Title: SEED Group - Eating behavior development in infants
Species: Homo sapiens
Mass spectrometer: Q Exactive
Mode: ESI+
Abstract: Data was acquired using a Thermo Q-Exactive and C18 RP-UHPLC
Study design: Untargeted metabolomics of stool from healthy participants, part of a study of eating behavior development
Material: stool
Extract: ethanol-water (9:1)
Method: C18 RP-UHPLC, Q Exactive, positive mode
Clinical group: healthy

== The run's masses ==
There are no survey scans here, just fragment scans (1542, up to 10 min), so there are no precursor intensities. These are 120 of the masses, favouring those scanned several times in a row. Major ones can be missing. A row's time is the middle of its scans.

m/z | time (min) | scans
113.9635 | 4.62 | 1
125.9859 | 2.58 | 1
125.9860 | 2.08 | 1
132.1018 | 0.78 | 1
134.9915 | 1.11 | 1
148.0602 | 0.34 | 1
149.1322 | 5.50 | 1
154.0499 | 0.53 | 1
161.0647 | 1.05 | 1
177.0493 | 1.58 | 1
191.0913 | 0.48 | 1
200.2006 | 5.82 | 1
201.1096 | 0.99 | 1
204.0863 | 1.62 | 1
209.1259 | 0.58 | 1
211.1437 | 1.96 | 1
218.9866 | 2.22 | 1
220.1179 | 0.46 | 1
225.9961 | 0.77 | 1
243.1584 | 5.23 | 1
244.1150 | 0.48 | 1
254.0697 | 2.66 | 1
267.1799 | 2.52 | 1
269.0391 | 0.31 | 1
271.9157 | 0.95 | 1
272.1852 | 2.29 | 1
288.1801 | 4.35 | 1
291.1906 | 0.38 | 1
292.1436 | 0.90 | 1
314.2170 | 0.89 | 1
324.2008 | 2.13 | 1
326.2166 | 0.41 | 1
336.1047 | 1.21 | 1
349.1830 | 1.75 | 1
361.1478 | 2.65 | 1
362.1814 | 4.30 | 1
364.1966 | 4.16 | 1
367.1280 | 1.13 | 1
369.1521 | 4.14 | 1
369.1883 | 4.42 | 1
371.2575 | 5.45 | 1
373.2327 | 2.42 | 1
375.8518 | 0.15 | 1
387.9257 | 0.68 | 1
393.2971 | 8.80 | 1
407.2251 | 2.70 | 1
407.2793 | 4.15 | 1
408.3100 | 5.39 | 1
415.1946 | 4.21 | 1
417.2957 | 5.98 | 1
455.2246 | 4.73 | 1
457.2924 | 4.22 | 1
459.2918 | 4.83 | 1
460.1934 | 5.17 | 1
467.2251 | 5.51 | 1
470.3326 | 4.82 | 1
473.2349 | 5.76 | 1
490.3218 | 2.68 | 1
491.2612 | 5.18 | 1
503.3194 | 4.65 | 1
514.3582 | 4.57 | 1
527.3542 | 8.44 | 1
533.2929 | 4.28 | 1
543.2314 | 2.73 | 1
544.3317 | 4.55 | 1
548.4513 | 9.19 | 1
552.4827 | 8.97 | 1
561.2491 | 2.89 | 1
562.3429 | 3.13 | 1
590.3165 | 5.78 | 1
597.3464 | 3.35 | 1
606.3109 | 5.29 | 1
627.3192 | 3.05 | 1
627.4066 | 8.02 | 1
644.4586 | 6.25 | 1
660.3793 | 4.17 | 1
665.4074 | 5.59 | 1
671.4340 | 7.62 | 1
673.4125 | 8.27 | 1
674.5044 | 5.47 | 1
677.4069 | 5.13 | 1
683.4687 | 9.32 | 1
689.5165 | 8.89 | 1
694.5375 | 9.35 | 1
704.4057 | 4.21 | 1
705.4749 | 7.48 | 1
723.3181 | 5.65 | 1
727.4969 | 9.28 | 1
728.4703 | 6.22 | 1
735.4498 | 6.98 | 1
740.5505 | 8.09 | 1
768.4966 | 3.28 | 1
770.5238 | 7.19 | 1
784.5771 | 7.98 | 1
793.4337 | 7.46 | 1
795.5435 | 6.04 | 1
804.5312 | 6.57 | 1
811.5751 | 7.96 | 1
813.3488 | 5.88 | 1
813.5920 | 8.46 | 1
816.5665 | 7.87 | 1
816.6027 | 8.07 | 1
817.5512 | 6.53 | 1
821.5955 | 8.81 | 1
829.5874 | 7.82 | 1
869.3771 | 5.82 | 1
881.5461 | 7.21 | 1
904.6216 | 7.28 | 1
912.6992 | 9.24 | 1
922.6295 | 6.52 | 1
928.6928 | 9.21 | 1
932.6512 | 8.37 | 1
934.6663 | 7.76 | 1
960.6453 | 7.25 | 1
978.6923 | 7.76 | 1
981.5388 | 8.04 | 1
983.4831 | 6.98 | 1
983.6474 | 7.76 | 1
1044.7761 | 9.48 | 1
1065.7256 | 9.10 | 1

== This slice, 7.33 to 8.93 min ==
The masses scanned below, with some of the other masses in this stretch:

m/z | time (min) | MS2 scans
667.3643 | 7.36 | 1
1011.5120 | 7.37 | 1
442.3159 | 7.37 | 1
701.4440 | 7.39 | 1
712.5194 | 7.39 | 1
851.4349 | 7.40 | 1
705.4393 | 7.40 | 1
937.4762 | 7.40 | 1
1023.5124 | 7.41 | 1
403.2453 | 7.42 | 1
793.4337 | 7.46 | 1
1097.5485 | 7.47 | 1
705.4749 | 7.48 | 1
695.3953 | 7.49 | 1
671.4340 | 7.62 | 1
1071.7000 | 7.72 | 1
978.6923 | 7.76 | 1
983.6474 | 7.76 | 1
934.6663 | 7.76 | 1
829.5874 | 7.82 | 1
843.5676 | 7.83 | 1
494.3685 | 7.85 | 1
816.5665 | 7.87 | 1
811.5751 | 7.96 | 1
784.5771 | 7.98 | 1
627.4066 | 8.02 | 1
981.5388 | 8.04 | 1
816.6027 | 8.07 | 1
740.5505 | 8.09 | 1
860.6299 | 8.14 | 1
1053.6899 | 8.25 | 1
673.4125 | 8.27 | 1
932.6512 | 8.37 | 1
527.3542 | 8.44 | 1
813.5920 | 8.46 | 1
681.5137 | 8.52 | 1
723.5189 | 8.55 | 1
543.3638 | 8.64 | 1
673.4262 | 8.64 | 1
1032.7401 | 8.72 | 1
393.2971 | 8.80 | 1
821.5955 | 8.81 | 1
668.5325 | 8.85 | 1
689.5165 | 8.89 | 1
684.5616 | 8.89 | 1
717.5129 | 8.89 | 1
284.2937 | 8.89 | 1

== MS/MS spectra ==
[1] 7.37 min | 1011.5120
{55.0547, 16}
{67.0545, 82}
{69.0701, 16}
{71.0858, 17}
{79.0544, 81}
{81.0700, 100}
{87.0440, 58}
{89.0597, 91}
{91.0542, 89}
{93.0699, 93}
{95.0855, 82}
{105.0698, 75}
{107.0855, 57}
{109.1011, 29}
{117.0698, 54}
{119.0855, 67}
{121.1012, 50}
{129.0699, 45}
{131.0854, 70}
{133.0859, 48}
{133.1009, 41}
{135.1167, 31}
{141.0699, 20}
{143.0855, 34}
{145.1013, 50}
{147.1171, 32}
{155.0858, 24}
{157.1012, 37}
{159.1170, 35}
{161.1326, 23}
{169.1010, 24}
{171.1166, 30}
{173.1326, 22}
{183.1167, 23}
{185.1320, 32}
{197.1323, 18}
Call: Ion formula probably C49H80NaO20+. Another ion of the same compound would help confirm this. Confidence 0.75.
Peak assignments: 55.0547 = C4H7+; 67.0545 = C5H7+; 69.0701 = C5H9+; 71.0858 = C5H11+; 79.0544 = C6H7+; 81.0700 = C6H9+; 87.0440 = C4H7O2+; 89.0597 = C4H9O2+; 91.0542 = C7H7+; 93.0699 = C7H9+; 95.0855 = C7H11+; 105.0698 = C8H9+; 107.0855 = C8H11+; 109.1011 = C8H13+; 117.0698 = C9H9+; 119.0855 = C9H11+; 121.1012 = C9H13+; 129.0699 = C10H9+; 131.0854 = C10H11+; 135.1167 = C10H15+; 141.0699 = C11H9+; 143.0855 = C11H11+; 145.1013 = C11H13+; 147.1171 = C11H15+; 155.0858 = C12H11+; 157.1012 = C12H13+; 159.1170 = C12H15+; 161.1326 = C12H17+; 169.1010 = C13H13+; 171.1166 = C13H15+; 173.1326 = C13H17+; 183.1167 = C14H15+; 185.1320 = C14H17+; 197.1323 = C15H17+

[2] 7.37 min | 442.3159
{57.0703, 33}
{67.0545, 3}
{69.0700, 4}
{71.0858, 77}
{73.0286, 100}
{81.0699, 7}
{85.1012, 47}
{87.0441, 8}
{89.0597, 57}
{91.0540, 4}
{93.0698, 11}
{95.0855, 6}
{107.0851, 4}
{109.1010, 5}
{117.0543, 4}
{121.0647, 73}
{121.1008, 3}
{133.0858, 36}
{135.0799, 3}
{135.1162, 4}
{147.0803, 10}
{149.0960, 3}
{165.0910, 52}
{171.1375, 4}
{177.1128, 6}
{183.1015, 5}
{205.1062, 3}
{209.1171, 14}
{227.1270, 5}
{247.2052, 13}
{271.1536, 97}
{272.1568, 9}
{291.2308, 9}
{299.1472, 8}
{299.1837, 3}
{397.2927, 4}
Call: Ion C24H44NO6+, likely [M+NH4]+ of C24H40O6; structure open. Confidence 0.89.
Peak assignments: 57.0703 = C4H9+; 69.0700 = C5H9+; 71.0858 = C5H11+; 73.0286 = C3H5O2+; 81.0699 = C6H9+; 85.1012 = C6H13+; 87.0441 = C4H7O2+; 91.0540 = C7H7+; 93.0698 = C7H9+; 95.0855 = C7H11+; 109.1010 = C8H13+; 121.0647 = C8H9O+; 135.1162 = C10H15+; 147.0803 = C10H11O+; 165.0910 = C10H13O2+; 183.1015 = C10H15O3+; 209.1171 = C12H17O3+; 227.1270 = C12H19O4+; 247.2052 = C17H27O+; 271.1536 = C14H23O5+; 291.2308 = C19H31O2+

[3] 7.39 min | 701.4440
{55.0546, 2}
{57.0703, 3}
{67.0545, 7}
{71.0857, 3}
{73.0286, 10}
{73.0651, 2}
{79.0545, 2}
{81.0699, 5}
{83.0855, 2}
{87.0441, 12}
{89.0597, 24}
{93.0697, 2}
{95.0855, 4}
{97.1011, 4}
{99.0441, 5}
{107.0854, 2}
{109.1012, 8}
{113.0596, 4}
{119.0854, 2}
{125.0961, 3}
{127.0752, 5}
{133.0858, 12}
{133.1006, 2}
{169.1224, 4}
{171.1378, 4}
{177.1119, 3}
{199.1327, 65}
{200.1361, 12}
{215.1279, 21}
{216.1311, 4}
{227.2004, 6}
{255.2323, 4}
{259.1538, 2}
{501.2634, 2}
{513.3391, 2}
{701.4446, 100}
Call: Ion formula probably C35H66NaO12+. Another ion of the same compound would help confirm this. Confidence 0.71.
Peak assignments: 57.0703 = C4H9+; 67.0545 = C5H7+; 71.0857 = C5H11+; 73.0286 = C3H5O2+; 81.0699 = C6H9+; 87.0441 = C4H7O2+; 89.0597 = C4H9O2+; 95.0855 = C7H11+; 97.1011 = C7H13+; 99.0441 = C5H7O2+; 109.1012 = C8H13+; 113.0596 = C6H9O2+; 125.0961 = C8H13O+; 127.0752 = C7H11O2+; 169.1224 = C10H17O2+; 171.1378 = C10H19O2+; 199.1327 = C11H19O3+; 215.1279 = C11H19O4+; 227.2004 = C14H27O2+; 255.2323 = C16H31O2+; 701.4446 = precursor

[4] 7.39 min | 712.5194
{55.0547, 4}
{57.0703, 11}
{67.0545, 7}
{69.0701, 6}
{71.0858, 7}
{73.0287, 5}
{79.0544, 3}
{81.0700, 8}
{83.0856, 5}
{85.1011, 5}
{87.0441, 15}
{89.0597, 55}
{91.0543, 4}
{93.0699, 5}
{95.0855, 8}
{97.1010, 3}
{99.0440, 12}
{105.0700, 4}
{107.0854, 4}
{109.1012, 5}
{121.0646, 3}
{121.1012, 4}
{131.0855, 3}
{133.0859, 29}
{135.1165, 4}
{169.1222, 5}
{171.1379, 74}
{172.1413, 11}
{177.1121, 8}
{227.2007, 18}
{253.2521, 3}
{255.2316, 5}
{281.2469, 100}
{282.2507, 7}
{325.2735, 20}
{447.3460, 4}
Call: Ion C36H74NO12+, likely [M+NH4]+ of C36H70O12; structure open. Confidence 0.86. Class: Fatty Acyls. This scan alone may not settle the call.
Peak assignments: 57.0703 = C4H9+; 67.0545 = C5H7+; 69.0701 = C5H9+; 71.0858 = C5H11+; 73.0287 = C3H5O2+; 81.0700 = C6H9+; 83.0856 = C6H11+; 85.1011 = C6H13+; 87.0441 = C4H7O2+; 89.0597 = C4H9O2+; 93.0699 = C7H9+; 95.0855 = C7H11+; 99.0440 = C5H7O2+; 109.1012 = C8H13+; 121.1012 = C9H13+; 169.1222 = C10H17O2+; 171.1379 = C10H19O2+; 177.1121 = C8H17O4+; 227.2007 = C14H27O2+; 255.2316 = C16H31O2+; 281.2469 = C18H33O2+; 325.2735 = C20H37O3+

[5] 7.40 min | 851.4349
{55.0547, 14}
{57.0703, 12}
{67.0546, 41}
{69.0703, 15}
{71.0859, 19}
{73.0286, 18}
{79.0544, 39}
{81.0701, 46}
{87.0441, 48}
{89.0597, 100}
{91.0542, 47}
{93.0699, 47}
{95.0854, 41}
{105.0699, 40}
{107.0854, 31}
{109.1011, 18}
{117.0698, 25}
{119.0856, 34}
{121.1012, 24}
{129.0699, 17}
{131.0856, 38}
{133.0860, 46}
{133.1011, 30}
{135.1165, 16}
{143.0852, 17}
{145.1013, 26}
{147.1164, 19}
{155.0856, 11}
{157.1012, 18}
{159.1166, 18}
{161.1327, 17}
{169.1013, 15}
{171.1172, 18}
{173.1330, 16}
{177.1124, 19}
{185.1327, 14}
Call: By mass alone: 173.1330 C13H17+, 171.1172 C13H15+, 169.1013 C13H13+, 161.1327 C12H17+, 159.1166 C12H15+, 157.1012 C12H13+, 155.0856 C12H11+, 147.1164 C11H15+, 145.1013 C11H13+, 143.0852 C11H11+, 135.1165 C10H15+, 131.0856 C10H11+, 129.0699 C10H9+, 121.1012 C9H13+, 119.0856 C9H11+, 117.0698 C9H9+, 109.1011 C8H13+, 107.0854 C8H11+, 105.0699 C8H9+, 95.0854 C7H11+, 93.0699 C7H9+, 91.0542 C7H7+, 89.0597 C4H9O2+, 87.0441 C4H7O2+, 81.0701 C6H9+, 79.0544 C6H7+, 73.0286 C3H5O2+, 71.0859 C5H11+, 69.0703 C5H9+, 67.0546 C5H7+, 57.0703 C4H9+, 55.0547 C4H7+. No confident formula. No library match. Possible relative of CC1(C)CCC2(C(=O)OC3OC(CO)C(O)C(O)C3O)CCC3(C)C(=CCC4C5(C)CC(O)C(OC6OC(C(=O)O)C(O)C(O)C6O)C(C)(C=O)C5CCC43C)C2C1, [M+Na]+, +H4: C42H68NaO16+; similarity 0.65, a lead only.

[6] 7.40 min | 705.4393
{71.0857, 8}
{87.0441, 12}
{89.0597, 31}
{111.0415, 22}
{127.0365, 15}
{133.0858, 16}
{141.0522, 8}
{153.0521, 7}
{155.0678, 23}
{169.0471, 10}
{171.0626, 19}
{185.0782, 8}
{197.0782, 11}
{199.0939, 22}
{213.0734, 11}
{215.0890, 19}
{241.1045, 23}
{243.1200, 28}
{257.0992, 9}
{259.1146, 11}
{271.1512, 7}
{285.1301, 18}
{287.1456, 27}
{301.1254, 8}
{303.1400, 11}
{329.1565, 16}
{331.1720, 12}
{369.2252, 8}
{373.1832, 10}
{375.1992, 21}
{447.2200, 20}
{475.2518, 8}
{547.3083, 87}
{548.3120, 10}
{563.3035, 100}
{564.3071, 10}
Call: Ion C34H66NaO13+, likely [M+Na]+ of C34H66O13; structure open. Confidence 0.79.
Peak assignments: 71.0857 = C5H11+; 87.0441 = C4H7O2+; 89.0597 = C4H9O2+; 111.0415 = C4H8NaO2+; 127.0365 = C4H8NaO3+; 141.0522 = C5H10NaO3+; 153.0521 = C6H10NaO3+; 155.0678 = C6H12NaO3+; 169.0471 = C6H10NaO4+; 171.0626 = C6H12NaO4+; 185.0782 = C7H14NaO4+; 197.0782 = C8H14NaO4+; 199.0939 = C8H16NaO4+; 213.0734 = C8H14NaO5+; 215.0890 = C8H16NaO5+; 241.1045 = C10H18NaO5+; 243.1200 = C10H20NaO5+; 257.0992 = C10H18NaO6+; 259.1146 = C10H20NaO6+; 271.1512 = C12H24NaO5+; 285.1301 = C12H22NaO6+; 287.1456 = C12H24NaO6+; 301.1254 = C12H22NaO7+; 303.1400 = C12H24NaO7+; 329.1565 = C14H26NaO7+; 331.1720 = C14H28NaO7+; 373.1832 = C16H30NaO8+; 375.1992 = C16H32NaO8+; 447.2200 = C19H36NaO10+; 475.2518 = C21H40NaO10+; 547.3083 = C25H48NaO11+; 563.3035 = C25H48NaO12+
Possible structures for C34H66O13 [M+Na]+ (probability): CCCCCCCCC1OOC(CCCCCCCC(=O)OCCOCCOCCOCCOCCOCCOCCOCCO)O1 (in silico) (12%); C=CCOCCOCCOCCOCCOCCOCCOCCOCCOCCOCCOCCOC(=O)CCCCCCCC (5%); not listed (83%)

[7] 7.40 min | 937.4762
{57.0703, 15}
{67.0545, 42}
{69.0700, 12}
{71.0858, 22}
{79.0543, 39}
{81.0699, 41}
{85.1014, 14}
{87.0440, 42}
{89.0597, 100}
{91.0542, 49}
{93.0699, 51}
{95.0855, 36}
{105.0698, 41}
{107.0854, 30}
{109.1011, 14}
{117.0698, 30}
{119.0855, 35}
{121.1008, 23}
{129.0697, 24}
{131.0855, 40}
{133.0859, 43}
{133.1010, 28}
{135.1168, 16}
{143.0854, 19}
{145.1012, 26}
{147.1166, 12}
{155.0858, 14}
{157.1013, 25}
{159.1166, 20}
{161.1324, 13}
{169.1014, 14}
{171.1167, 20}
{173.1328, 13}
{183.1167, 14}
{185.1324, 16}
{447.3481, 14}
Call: By mass alone: 173.1328 C13H17+, 171.1167 C13H15+, 169.1014 C13H13+, 161.1324 C12H17+, 159.1166 C12H15+, 157.1013 C12H13+, 155.0858 C12H11+, 147.1166 C11H15+, 145.1012 C11H13+, 143.0854 C11H11+, 135.1168 C10H15+, 131.0855 C10H11+, 129.0697 C10H9+, 121.1008 C9H13+, 119.0855 C9H11+, 117.0698 C9H9+, 109.1011 C8H13+, 107.0854 C8H11+, 105.0698 C8H9+, 95.0855 C7H11+, 93.0699 C7H9+, 91.0542 C7H7+, 89.0597 C4H9O2+, 87.0440 C4H7O2+, 85.1014 C6H13+, 81.0699 C6H9+, 79.0543 C6H7+, 71.0858 C5H11+, 69.0700 C5H9+, 67.0545 C5H7+, 57.0703 C4H9+. No confident formula. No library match.

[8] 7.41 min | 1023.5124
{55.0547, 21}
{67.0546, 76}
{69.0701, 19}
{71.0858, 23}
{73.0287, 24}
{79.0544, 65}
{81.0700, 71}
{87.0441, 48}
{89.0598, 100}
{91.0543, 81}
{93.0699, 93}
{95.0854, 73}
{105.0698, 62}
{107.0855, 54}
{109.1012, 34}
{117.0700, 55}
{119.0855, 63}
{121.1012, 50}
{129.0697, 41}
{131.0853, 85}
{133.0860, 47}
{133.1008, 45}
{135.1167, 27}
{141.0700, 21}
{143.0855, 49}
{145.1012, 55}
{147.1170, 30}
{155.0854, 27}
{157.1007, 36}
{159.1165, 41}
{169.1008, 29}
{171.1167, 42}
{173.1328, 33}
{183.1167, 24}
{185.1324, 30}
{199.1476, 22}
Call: By mass alone: 173.1328 C13H17+, 171.1167 C13H15+, 169.1008 C13H13+, 159.1165 C12H15+, 157.1007 C12H13+, 155.0854 C12H11+, 147.1170 C11H15+, 145.1012 C11H13+, 143.0855 C11H11+, 141.0700 C11H9+, 135.1167 C10H15+, 131.0853 C10H11+, 129.0697 C10H9+, 121.1012 C9H13+, 119.0855 C9H11+, 117.0700 C9H9+, 109.1012 C8H13+, 107.0855 C8H11+, 105.0698 C8H9+, 95.0854 C7H11+, 93.0699 C7H9+, 91.0543 C7H7+, 89.0598 C4H9O2+, 87.0441 C4H7O2+, 81.0700 C6H9+, 79.0544 C6H7+, 73.0287 C3H5O2+, 71.0858 C5H11+, 69.0701 C5H9+, 67.0546 C5H7+, 55.0547 C4H7+. No confident formula. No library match.

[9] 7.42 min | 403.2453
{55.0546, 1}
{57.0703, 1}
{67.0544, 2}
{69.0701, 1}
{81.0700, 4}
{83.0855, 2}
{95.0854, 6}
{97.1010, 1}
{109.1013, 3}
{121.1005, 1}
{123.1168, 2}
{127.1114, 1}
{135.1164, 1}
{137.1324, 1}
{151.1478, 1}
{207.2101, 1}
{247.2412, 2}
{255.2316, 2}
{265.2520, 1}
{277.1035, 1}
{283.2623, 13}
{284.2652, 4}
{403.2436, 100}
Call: Ion formula probably C22H36NaO5+. Confidence 0.76.
Peak assignments: 55.0546 = C4H7+; 57.0703 = C4H9+; 67.0544 = C5H7+; 69.0701 = C5H9+; 81.0700 = C6H9+; 83.0855 = C6H11+; 95.0854 = C7H11+; 97.1010 = C7H13+; 109.1013 = C8H13+; 121.1005 = C9H13+; 123.1168 = C9H15+; 127.1114 = C8H15O+; 135.1164 = C10H15+; 137.1324 = C10H17+; 151.1478 = C11H19+; 207.2101 = C15H27+; 247.2412 = C18H31+; 255.2316 = C16H31O2+; 265.2520 = C18H33O+; 277.1035 = C13H18NaO5+; 283.2623 = C18H35O2+; 403.2436 = precursor

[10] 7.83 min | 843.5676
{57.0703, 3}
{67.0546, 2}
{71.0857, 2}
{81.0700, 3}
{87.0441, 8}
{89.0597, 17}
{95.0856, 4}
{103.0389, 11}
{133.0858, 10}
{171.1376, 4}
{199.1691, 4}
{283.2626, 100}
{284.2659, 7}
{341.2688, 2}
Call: The ion is C42H83O16+. Another ion of the same compound would help confirm this. Confidence 0.93.
Peak assignments: 87.0441 = C4H7O2+; 89.0597 = C4H9O2+; 103.0389 = C4H7O3+; 283.2626 = C18H35O2+

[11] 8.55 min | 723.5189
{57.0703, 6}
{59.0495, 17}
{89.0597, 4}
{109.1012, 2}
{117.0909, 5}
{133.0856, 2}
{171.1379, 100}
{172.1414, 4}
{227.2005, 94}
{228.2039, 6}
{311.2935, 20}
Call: By mass alone: 171.1379 C10H19O2+, 117.0909 C6H13O2+, 59.0495 C3H7O+, 57.0703 C4H9+. Candidate ion formulas, none certain: C45H71O7+ 0.44; C38H76O10P+ 0.15. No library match.

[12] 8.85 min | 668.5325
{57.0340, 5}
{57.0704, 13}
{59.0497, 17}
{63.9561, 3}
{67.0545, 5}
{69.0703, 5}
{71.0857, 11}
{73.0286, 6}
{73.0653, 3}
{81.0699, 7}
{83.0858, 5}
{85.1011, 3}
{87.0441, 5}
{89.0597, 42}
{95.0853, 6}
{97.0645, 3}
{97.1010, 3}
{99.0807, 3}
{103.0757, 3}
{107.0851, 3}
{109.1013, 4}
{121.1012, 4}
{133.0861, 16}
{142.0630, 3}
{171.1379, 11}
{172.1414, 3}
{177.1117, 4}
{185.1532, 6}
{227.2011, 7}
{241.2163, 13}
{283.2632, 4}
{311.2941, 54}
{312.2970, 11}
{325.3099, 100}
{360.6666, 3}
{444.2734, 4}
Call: By mass alone: 171.1379 C10H19O2+, 95.0853 C7H11+, 89.0597 C4H9O2+, 87.0441 C4H7O2+, 81.0699 C6H9+, 73.0286 C3H5O2+, 71.0857 C5H11+, 59.0497 C3H7O+, 57.0704 C4H9+. No confident formula. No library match.

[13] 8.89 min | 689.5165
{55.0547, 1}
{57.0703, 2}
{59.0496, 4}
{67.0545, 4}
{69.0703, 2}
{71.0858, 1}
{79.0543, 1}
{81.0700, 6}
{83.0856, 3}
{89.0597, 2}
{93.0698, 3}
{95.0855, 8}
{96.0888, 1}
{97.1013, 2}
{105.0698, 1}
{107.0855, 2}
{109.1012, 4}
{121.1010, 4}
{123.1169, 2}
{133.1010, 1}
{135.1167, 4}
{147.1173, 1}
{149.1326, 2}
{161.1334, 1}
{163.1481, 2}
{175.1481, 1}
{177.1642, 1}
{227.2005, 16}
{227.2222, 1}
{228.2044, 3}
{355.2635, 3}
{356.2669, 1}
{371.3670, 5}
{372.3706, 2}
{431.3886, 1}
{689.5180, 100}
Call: [M+Na]+ of C36H74O10; a weak lead is CCCCCCCCCCCCOCC(C)OCC(C)OCC(C)OCC(C)OCC(C)OCC(C)OCCOCCOCCO or something close to it. Confidence 0.52. Class: Organooxygen compounds. Another ion of the same compound would help confirm this.
Peak assignments: 55.0547 = C4H7+; 57.0703 = C4H9+; 59.0496 = C3H7O+; 67.0545 = C5H7+; 69.0703 = C5H9+; 71.0858 = C5H11+; 79.0543 = C6H7+; 81.0700 = C6H9+; 83.0856 = C6H11+; 93.0698 = C7H9+; 95.0855 = C7H11+; 97.1013 = C7H13+; 105.0698 = C8H9+; 107.0855 = C8H11+; 109.1012 = C8H13+; 121.1010 = C9H13+; 123.1169 = C9H15+; 135.1167 = C10H15+; 147.1173 = C11H15+; 149.1326 = C11H17+; 161.1334 = C12H17+; 163.1481 = C12H19+; 177.1642 = C13H21+; 227.2005 = C14H27O2+; 355.2635 = C24H35O2+; 371.3670 = C27H47+; 689.5180 = precursor

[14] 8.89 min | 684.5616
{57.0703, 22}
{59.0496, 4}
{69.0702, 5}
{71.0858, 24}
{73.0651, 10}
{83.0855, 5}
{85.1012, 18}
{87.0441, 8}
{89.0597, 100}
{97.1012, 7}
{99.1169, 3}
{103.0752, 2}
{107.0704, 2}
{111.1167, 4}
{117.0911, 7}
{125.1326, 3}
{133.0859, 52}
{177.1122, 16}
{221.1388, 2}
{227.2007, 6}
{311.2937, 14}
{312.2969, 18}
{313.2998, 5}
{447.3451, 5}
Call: Appears at about the same time as scan 13, and together they fit one molecule, C36H74O10, as [M+Na]+ there and [M+NH4]+ here. Without that clue: [M+NH4]+ of C36H74O10; a weak lead is CCCCCCCCCCCCCCCCCCOCCOCCOCCOCCOCCOCCOCCOCCOCCO or something close to it. Confidence 0.54.
Peak assignments: 57.0703 = C4H9+; 69.0702 = C5H9+; 71.0858 = C5H11+; 73.0651 = C4H9O+; 83.0855 = C6H11+; 85.1012 = C6H13+; 87.0441 = C4H7O2+; 97.1012 = C7H13+; 111.1167 = C8H15+; 117.0911 = C6H13O2+; 227.2007 = C14H27O2+; 311.2937 = C20H39O2+

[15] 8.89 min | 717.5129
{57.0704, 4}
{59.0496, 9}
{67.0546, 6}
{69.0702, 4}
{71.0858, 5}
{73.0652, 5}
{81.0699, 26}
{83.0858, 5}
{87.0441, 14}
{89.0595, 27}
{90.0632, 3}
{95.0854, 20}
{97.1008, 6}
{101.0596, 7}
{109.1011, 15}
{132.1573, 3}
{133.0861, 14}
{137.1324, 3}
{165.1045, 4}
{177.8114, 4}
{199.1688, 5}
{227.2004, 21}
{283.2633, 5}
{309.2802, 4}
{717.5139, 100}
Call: By mass alone: 137.1324 C10H17+, 109.1011 C8H13+, 101.0596 C5H9O2+, 97.1008 C7H13+, 95.0854 C7H11+, 89.0595 C4H9O2+, 87.0441 C4H7O2+, 83.0858 C6H11+, 81.0699 C6H9+, 73.0652 C4H9O+, 71.0858 C5H11+, 69.0702 C5H9+, 67.0546 C5H7+, 59.0496 C3H7O+, 57.0704 C4H9+. Candidate ion formulas, none certain: C39H73O11+ 0.40. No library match.

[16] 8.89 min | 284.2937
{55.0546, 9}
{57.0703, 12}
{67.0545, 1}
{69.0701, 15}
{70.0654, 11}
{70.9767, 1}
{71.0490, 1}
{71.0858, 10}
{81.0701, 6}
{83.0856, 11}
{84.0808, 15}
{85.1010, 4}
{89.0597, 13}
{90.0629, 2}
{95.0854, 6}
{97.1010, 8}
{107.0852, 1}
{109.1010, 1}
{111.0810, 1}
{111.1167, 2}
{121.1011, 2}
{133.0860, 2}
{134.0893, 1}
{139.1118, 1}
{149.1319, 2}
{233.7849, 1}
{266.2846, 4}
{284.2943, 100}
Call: Ion C18H38NO+, likely [M+H]+ of C18H37NO; structure open. Confidence 0.88.
Peak assignments: 55.0546 = C4H7+; 57.0703 = C4H9+; 67.0545 = C5H7+; 69.0701 = C5H9+; 70.0654 = C4H8N+; 71.0490 = C4H7O+; 71.0858 = C5H11+; 81.0701 = C6H9+; 83.0856 = C6H11+; 84.0808 = C5H10N+; 85.1010 = C6H13+; 95.0854 = C7H11+; 97.1010 = C7H13+; 107.0852 = C8H11+; 109.1010 = C8H13+; 111.0810 = C7H11O+; 111.1167 = C8H15+; 121.1011 = C9H13+; 139.1118 = C9H15O+; 149.1319 = C11H17+; 266.2846 = C18H36N+ (loss of H2O); 284.2943 = precursor
Possible structures for C18H37NO [M+H]+ (probability): N-octadecylidenehydroxylamine, CCCCCCCCCCCCCCCCCC=NO (18%); not listed (82%)

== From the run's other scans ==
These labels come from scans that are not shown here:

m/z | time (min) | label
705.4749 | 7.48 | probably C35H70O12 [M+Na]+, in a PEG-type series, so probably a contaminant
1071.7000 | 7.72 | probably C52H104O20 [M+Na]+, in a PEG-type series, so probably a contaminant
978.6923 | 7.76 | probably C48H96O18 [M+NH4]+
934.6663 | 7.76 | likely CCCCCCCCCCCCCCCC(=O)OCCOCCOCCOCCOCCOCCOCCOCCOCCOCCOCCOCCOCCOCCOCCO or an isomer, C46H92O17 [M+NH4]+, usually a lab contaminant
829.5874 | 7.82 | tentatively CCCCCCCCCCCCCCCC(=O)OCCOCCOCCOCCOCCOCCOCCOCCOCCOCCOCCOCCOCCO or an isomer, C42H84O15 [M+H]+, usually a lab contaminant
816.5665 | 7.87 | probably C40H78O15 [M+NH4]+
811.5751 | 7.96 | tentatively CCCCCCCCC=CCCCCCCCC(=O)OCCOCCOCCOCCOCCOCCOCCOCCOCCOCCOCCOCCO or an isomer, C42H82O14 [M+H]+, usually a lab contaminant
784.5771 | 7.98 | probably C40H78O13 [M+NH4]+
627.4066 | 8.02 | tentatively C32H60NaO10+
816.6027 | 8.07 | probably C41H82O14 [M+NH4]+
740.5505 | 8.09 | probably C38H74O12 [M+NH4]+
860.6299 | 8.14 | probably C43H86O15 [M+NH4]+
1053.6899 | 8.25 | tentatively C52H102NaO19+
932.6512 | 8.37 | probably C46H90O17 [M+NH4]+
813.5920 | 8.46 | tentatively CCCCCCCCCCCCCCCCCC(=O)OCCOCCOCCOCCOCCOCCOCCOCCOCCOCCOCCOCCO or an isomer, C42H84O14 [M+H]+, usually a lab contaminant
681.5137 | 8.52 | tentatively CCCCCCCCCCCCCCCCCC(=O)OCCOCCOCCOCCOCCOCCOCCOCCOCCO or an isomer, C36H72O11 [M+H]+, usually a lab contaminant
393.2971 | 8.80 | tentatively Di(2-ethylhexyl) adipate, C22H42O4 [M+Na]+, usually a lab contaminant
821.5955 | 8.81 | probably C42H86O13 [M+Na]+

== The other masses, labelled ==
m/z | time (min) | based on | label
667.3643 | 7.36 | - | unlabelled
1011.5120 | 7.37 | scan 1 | tentatively C49H80NaO20+
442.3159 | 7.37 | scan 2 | probably C24H40O6 [M+NH4]+
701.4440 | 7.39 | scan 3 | tentatively C35H66NaO12+
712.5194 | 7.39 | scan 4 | probably C36H70O12 [M+NH4]+
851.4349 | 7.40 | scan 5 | unlabelled
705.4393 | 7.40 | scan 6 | probably C34H66O13 [M+Na]+
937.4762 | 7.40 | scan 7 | unlabelled
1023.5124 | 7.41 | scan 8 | unlabelled
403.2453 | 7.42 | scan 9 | tentatively C22H36NaO5+
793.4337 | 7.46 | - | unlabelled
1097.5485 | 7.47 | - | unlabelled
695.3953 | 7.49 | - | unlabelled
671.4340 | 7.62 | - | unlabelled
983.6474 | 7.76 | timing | probably [M+Na]+ of the molecule that gives 978.6923 (C48H96O18)
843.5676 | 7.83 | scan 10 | probably C42H83O16+
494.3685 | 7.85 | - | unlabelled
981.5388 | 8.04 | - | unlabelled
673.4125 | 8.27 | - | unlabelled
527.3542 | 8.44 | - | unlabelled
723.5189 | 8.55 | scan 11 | unlabelled
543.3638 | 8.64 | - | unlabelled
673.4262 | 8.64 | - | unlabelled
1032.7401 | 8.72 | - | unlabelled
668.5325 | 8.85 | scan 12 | unlabelled
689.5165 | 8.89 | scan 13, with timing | tentatively CCCCCCCCCCCCOCC(C)OCC(C)OCC(C)OCC(C)OCC(C)OCC(C)OCCOCCOCCO or an isomer, C36H74O10 [M+Na]+, usually a lab contaminant, though it may just be [M+Na]+ of the molecule that gives 684.5616 (C36H74O10), usually a lab contaminant
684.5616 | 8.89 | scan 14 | tentatively CCCCCCCCCCCCCCCCCCOCCOCCOCCOCCOCCOCCOCCOCCOCCO or an isomer, C36H74O10 [M+NH4]+, usually a lab contaminant
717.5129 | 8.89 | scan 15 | unlabelled
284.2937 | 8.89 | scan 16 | probably C18H37NO [M+H]+

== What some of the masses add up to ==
- At 7.76 min, 2 masses probably come from one molecule, C48H96O18: 978.6923 [M+NH4]+ and 983.6474 [M+Na]+.